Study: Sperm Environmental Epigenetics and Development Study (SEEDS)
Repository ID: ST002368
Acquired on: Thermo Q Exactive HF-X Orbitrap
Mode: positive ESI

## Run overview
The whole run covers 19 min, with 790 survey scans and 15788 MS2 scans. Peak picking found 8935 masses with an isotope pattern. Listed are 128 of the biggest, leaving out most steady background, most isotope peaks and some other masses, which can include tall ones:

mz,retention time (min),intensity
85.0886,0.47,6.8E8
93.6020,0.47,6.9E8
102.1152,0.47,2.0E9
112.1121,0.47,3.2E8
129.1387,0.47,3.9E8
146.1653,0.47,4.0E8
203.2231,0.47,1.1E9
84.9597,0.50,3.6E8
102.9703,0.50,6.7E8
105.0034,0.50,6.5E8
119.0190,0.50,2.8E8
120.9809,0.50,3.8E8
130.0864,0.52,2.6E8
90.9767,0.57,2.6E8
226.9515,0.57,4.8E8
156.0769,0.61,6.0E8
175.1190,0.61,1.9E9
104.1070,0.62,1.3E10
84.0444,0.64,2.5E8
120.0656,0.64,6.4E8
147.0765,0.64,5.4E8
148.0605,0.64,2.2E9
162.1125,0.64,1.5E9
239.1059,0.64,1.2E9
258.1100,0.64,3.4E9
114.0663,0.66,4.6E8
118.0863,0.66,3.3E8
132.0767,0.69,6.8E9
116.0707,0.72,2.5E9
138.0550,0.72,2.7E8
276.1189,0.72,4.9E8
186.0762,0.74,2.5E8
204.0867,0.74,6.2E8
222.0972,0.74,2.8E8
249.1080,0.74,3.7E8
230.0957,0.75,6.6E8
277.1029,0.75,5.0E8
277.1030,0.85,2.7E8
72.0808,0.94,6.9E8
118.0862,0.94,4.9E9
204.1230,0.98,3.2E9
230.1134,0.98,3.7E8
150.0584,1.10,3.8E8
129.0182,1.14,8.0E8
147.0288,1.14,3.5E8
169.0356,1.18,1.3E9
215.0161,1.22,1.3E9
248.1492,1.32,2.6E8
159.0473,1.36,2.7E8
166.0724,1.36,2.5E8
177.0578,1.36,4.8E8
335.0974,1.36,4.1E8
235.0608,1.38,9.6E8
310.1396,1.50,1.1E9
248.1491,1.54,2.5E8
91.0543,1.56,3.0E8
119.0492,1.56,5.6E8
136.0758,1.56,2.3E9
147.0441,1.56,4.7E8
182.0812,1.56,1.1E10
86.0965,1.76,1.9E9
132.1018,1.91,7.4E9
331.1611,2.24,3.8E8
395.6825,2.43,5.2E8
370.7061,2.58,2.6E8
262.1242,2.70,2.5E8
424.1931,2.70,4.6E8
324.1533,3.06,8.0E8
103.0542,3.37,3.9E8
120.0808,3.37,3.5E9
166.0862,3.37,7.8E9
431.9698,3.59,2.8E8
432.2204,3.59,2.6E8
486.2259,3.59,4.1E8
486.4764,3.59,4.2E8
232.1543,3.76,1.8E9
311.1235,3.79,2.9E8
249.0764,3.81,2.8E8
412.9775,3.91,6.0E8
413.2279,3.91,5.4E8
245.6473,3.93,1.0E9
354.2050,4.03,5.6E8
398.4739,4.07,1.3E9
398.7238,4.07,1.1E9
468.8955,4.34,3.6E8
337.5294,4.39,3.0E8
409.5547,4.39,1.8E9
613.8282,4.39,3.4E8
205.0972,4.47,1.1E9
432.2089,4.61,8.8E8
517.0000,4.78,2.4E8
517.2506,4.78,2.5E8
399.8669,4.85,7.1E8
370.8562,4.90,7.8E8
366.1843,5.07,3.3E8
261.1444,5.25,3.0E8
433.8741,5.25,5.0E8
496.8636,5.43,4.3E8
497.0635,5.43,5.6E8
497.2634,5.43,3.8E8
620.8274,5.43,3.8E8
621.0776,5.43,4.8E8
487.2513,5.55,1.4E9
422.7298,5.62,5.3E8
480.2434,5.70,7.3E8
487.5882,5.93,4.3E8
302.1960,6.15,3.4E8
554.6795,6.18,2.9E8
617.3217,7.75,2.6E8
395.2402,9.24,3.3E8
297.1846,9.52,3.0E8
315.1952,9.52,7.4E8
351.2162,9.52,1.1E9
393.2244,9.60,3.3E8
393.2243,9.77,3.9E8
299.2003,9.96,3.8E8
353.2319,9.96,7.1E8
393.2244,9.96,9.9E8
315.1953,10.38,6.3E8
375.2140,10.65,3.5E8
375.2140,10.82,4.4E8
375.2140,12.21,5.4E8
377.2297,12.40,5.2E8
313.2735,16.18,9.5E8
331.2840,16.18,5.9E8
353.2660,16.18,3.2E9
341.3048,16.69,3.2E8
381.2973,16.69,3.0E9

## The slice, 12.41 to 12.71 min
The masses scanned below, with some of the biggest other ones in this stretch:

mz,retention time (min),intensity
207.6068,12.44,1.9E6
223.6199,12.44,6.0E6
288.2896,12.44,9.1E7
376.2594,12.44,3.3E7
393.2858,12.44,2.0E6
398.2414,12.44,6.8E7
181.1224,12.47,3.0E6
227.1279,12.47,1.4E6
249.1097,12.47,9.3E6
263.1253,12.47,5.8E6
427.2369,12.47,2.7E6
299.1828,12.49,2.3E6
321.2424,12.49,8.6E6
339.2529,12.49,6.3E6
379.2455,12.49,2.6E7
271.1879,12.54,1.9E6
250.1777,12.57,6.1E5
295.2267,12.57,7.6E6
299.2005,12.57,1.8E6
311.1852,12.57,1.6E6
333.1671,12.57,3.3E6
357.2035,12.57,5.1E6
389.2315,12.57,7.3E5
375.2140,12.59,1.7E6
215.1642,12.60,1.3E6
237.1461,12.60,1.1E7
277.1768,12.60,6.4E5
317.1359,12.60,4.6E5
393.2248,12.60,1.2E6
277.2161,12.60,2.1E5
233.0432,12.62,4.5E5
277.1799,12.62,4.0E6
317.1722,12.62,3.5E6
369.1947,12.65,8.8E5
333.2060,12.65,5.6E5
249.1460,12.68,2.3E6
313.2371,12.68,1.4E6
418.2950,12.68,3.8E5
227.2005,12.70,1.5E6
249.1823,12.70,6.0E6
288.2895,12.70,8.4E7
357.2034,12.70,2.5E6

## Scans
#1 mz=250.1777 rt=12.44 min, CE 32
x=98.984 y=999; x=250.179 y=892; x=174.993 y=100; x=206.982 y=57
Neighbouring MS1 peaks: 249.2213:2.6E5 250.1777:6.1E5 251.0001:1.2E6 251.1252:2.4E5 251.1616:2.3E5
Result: Ion formula C13H25NNaO2+; adduct and structure open. This ion alone may not settle the call.

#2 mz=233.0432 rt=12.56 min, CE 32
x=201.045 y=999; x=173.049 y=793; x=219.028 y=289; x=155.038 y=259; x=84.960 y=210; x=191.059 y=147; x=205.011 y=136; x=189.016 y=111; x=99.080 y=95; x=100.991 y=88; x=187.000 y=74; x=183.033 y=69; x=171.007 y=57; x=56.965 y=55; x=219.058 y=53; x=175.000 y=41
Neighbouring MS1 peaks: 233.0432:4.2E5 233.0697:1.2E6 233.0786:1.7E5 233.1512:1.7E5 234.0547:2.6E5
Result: No annotation. The spectrum may be mixed.

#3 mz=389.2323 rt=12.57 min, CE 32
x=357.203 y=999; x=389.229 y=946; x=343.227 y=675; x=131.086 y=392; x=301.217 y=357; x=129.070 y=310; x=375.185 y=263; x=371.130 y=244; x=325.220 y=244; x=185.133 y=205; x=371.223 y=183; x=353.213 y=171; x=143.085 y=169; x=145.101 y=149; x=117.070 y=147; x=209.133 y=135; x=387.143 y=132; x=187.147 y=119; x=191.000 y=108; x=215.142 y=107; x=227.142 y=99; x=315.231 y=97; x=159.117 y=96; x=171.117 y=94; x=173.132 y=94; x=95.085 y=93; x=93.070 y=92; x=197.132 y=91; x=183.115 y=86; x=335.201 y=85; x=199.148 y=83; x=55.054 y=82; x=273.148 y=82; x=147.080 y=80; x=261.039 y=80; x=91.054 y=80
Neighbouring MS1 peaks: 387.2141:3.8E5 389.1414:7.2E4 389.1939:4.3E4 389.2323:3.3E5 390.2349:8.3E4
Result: Neutral losses: 2 H2O to 353.213, CH2O2 to 343.227. Low-mass fragments fit 171.117 C13H15+, 159.117 C12H15+, 145.101 C11H13+, 143.085 C11H11+, 131.086 C10H11+, 129.070 C10H9+, 117.070 C9H9+, 95.085 C7H11+, 93.070 C7H9+, 91.054 C7H7+, 55.054 C4H7+.

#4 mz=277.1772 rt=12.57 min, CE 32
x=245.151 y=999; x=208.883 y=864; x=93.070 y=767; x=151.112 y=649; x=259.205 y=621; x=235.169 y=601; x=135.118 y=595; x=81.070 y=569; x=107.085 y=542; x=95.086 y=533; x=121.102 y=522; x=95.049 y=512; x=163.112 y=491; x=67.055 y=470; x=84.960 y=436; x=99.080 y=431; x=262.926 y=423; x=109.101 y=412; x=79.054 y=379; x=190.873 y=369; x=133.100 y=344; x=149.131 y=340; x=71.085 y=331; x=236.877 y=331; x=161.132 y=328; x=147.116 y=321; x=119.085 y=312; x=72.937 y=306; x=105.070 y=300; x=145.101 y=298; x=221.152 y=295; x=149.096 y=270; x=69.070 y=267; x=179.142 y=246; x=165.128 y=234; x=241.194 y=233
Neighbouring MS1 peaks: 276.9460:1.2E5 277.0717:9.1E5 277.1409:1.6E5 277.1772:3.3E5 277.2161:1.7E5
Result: Reads as inorganic or metal-containing ion. This scan alone may not settle the call. Estimated probability 0.78. The spectrum may be mixed.

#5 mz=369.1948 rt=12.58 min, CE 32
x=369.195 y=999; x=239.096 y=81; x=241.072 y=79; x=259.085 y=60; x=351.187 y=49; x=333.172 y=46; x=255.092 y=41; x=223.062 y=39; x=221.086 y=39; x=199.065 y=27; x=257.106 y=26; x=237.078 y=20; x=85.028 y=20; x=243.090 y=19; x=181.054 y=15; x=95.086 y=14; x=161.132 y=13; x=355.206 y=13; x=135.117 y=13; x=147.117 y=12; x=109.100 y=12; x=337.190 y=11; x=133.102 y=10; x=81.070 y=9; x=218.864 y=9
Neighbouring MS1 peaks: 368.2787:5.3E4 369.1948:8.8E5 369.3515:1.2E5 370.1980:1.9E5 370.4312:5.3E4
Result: Low-mass fragments fit 161.132 C12H17+, 147.117 C11H15+, 135.117 C10H15+, 133.102 C10H13+, 95.086 C7H11+, 85.028 C4H5O2+, 81.070 C6H9+.

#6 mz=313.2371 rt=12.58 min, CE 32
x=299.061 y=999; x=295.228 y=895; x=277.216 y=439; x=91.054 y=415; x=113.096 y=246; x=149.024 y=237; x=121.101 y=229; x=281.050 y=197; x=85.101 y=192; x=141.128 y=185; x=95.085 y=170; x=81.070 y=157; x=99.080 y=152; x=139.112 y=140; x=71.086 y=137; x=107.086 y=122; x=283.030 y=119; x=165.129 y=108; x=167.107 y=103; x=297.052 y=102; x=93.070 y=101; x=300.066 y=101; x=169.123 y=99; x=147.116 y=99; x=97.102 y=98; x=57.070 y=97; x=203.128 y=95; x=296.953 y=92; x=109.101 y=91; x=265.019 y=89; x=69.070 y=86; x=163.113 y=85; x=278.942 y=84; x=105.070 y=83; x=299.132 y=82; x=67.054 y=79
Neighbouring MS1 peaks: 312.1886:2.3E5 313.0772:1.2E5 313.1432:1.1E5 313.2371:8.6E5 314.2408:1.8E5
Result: Neutral losses: 2 H2O to 277.216. Low-mass fragments fit 169.123 C10H17O2+, 167.107 C10H15O2+, 141.128 C9H17O+, 139.112 C9H15O+, 121.101 C9H13+, 113.096 C7H13O+, 109.101 C8H13+, 107.086 C8H11+, 105.070 C8H9+, 99.080 C6H11O+, 97.102 C7H13+, 95.085 C7H11+, 93.070 C7H9+, 91.054 C7H7+, 85.101 C6H13+, 81.070 C6H9+, 71.086 C5H11+, 69.070 C5H9+, 67.054 C5H7+, 57.070 C4H9+. Commonly read as 91.054 (benzyl or tropylium), though other structures fit.

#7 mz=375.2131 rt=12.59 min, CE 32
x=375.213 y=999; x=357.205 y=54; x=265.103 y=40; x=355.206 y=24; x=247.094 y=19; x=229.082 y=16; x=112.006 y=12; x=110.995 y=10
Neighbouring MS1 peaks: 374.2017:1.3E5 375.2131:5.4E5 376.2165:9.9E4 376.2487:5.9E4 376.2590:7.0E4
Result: Tentative composition C20H32NaO5+. This scan alone may not settle the call.

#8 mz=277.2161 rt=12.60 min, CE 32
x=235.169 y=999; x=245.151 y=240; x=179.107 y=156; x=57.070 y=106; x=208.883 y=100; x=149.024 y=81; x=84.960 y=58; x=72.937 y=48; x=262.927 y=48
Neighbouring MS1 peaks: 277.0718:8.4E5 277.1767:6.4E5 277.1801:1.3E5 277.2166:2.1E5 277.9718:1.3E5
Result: Ion C18H29O2+, likely [M+H]+ of C18H28O2; structure open. Estimated probability 0.74. The spectrum may be mixed.
Peaks:
  235.169: C15H23O2+ (loss of C3H6)
  179.107: C11H15O2+ (loss of C7H14)
  57.070: C4H9+

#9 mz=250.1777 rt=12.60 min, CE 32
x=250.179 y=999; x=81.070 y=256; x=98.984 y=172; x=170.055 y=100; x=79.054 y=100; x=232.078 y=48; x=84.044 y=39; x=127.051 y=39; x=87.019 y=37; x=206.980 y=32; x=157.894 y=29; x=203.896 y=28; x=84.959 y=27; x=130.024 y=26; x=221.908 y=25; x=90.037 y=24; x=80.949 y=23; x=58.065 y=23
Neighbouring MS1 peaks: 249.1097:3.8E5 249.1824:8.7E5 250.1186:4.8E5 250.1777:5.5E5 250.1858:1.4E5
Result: Ion formula C13H25NNaO2+; adduct and structure open. This ion alone may not settle the call. The spectrum may be mixed.

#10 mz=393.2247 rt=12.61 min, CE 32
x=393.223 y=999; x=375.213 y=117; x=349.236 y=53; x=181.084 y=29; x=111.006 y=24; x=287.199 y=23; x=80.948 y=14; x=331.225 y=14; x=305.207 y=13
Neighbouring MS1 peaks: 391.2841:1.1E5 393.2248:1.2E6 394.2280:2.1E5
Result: Ion C20H34NaO6+, likely [M+Na]+ of C20H34O6; structure open.

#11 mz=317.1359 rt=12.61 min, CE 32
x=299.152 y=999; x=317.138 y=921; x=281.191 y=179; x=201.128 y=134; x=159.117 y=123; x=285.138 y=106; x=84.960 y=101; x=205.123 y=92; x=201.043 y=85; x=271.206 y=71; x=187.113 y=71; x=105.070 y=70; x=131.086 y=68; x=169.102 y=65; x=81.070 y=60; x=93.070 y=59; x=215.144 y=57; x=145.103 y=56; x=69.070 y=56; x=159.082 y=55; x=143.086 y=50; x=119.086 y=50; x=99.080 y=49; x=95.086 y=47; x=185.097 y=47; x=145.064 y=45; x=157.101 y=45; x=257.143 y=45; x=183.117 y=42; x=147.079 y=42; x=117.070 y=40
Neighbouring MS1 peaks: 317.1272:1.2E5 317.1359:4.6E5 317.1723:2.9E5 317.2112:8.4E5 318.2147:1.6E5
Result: Low-mass fragments fit 159.117 C12H15+, 131.086 C10H11+, 105.070 C8H9+, 93.070 C7H9+, 81.070 C6H9+, 69.070 C5H9+. The spectrum may be mixed.

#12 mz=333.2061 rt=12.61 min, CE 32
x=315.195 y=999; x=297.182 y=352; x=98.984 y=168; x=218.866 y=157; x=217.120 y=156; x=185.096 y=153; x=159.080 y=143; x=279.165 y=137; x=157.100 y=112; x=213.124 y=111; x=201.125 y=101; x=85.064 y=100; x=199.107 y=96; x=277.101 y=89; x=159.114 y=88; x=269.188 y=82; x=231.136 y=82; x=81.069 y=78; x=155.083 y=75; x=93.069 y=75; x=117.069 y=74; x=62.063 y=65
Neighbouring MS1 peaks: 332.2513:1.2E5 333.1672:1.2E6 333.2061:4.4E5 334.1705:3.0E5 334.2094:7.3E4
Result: Ion formula C20H29O4+; adduct and structure open. This scan alone may not settle the call. Estimated probability 0.91. The spectrum may be mixed.
Peaks:
  315.195: C20H27O3+ (loss of H2O)
  185.096: C13H13O+ (loss of C7H16O3)
  159.080: C11H11O+ (loss of C9H18O3)
  85.064: C5H9O+
  81.069: C6H9+

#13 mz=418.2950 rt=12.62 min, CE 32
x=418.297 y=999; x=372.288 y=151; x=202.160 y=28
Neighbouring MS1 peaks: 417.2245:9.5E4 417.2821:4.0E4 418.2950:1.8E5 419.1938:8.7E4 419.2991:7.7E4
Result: Ion formula C25H40NO4+; adduct and structure open. This scan alone may not settle the call.

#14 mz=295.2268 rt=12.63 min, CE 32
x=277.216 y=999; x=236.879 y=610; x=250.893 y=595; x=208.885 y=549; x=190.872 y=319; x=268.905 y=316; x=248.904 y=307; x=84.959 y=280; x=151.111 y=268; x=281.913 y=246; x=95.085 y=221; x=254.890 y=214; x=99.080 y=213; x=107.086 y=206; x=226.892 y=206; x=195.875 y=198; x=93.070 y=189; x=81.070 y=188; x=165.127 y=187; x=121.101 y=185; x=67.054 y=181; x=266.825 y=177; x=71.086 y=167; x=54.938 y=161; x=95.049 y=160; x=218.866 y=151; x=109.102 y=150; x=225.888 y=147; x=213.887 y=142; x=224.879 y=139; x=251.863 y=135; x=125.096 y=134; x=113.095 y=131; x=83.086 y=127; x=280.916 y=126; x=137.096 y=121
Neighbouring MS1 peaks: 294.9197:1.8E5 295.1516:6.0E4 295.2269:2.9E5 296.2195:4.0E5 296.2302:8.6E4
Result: Neutral losses: H2O to 277.216. Low-mass fragments fit 165.127 C11H17O+, 125.096 C8H13O+, 121.101 C9H13+, 109.102 C8H13+, 107.086 C8H11+, 99.080 C6H11O+, 95.085 C7H11+, 95.049 C6H7O+, 93.070 C7H9+, 83.086 C6H11+, 81.070 C6H9+, 71.086 C5H11+, 67.054 C5H7+. The spectrum may be mixed.

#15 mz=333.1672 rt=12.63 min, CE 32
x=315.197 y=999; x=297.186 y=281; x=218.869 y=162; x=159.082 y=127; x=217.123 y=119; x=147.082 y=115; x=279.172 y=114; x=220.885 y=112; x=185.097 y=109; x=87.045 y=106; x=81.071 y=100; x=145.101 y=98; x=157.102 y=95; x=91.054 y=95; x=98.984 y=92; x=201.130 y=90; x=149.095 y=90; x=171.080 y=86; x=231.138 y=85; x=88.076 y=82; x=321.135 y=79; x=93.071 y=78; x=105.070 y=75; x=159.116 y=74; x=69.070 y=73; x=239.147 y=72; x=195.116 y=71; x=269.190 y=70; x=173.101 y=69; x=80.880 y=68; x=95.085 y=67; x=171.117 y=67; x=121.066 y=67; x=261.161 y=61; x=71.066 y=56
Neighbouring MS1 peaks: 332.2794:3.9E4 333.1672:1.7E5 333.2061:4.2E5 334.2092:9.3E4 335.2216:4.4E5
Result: Low-mass fragments fit 171.117 C13H15+, 145.101 C11H13+, 105.070 C8H9+, 91.054 C7H7+, 87.045 C4H7O2+, 69.070 C5H9+. The spectrum may be mixed.

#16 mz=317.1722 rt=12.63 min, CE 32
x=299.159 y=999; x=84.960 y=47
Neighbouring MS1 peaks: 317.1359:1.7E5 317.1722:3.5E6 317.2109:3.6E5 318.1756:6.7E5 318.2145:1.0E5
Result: Tentative composition C17H26NaO4+. This scan alone may not settle the call.

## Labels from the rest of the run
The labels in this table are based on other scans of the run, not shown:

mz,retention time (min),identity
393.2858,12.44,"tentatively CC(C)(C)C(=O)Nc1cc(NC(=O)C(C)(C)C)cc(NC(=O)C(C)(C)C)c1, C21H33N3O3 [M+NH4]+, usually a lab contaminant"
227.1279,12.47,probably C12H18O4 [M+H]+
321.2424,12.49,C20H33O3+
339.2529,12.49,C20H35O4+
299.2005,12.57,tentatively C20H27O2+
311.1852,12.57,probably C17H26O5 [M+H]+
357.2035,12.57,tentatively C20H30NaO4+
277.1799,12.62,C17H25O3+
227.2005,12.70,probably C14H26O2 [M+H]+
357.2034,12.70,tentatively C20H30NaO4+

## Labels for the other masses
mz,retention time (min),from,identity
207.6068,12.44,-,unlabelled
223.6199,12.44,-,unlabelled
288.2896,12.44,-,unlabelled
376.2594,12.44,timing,"probably [M+H]+ of the molecule that gives 393.2858 (C21H33N3O3), usually a lab contaminant"
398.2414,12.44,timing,"probably [M+Na]+ of the molecule that gives 393.2858 (C21H33N3O3), usually a lab contaminant"
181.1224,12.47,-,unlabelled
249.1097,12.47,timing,probably [M+Na]+ of the molecule that gives 227.1279 (C12H18O4)
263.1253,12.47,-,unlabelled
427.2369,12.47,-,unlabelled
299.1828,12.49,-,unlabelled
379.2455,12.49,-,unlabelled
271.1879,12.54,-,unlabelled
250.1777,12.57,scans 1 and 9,probably C13H25NNaO2+
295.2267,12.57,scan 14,unlabelled
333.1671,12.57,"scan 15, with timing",probably [M+Na]+ of the molecule that gives 311.1852 (C17H26O5)
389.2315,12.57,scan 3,unlabelled
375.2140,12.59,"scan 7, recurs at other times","tentatively C20H32NaO5+ (perhaps background, or a peak's tail)"
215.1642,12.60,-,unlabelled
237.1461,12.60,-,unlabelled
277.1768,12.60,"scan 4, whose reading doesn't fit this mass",unlabelled
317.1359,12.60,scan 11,unlabelled
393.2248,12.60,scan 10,probably C20H34O6 [M+Na]+
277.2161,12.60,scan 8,probably C18H28O2 [M+H]+ (the spectrum may be mixed)
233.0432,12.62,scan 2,unlabelled
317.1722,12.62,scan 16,tentatively C17H26NaO4+
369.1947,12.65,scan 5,unlabelled
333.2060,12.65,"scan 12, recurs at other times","probably C20H29O4+ (the spectrum may be mixed) (perhaps background, or a peak's tail)"
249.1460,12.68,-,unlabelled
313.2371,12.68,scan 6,unlabelled
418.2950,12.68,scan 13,probably C25H40NO4+
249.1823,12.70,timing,probably [M+Na]+ of the molecule that gives 227.2005 (C14H26O2)
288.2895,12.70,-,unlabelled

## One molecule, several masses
- At 12.44 min, 3 masses probably come from one molecule, tentatively CC(C)(C)C(=O)Nc1cc(NC(=O)C(C)(C)C)cc(NC(=O)C(C)(C)C)c1 (C21H33N3O3), usually a lab contaminant: 393.2858 [M+NH4]+, 376.2594 [M+H]+ and 398.2414 [M+Na]+.
- At 12.47 min, 2 masses probably come from one molecule, C12H18O4: 227.1279 [M+H]+ and 249.1097 [M+Na]+.
- At 12.57 min, 2 masses probably come from one molecule, C17H26O5: 311.1852 [M+H]+ and 333.1671 [M+Na]+.
- At 12.70 min, 2 masses probably come from one molecule, C14H26O2: 227.2005 [M+H]+ and 249.1823 [M+Na]+.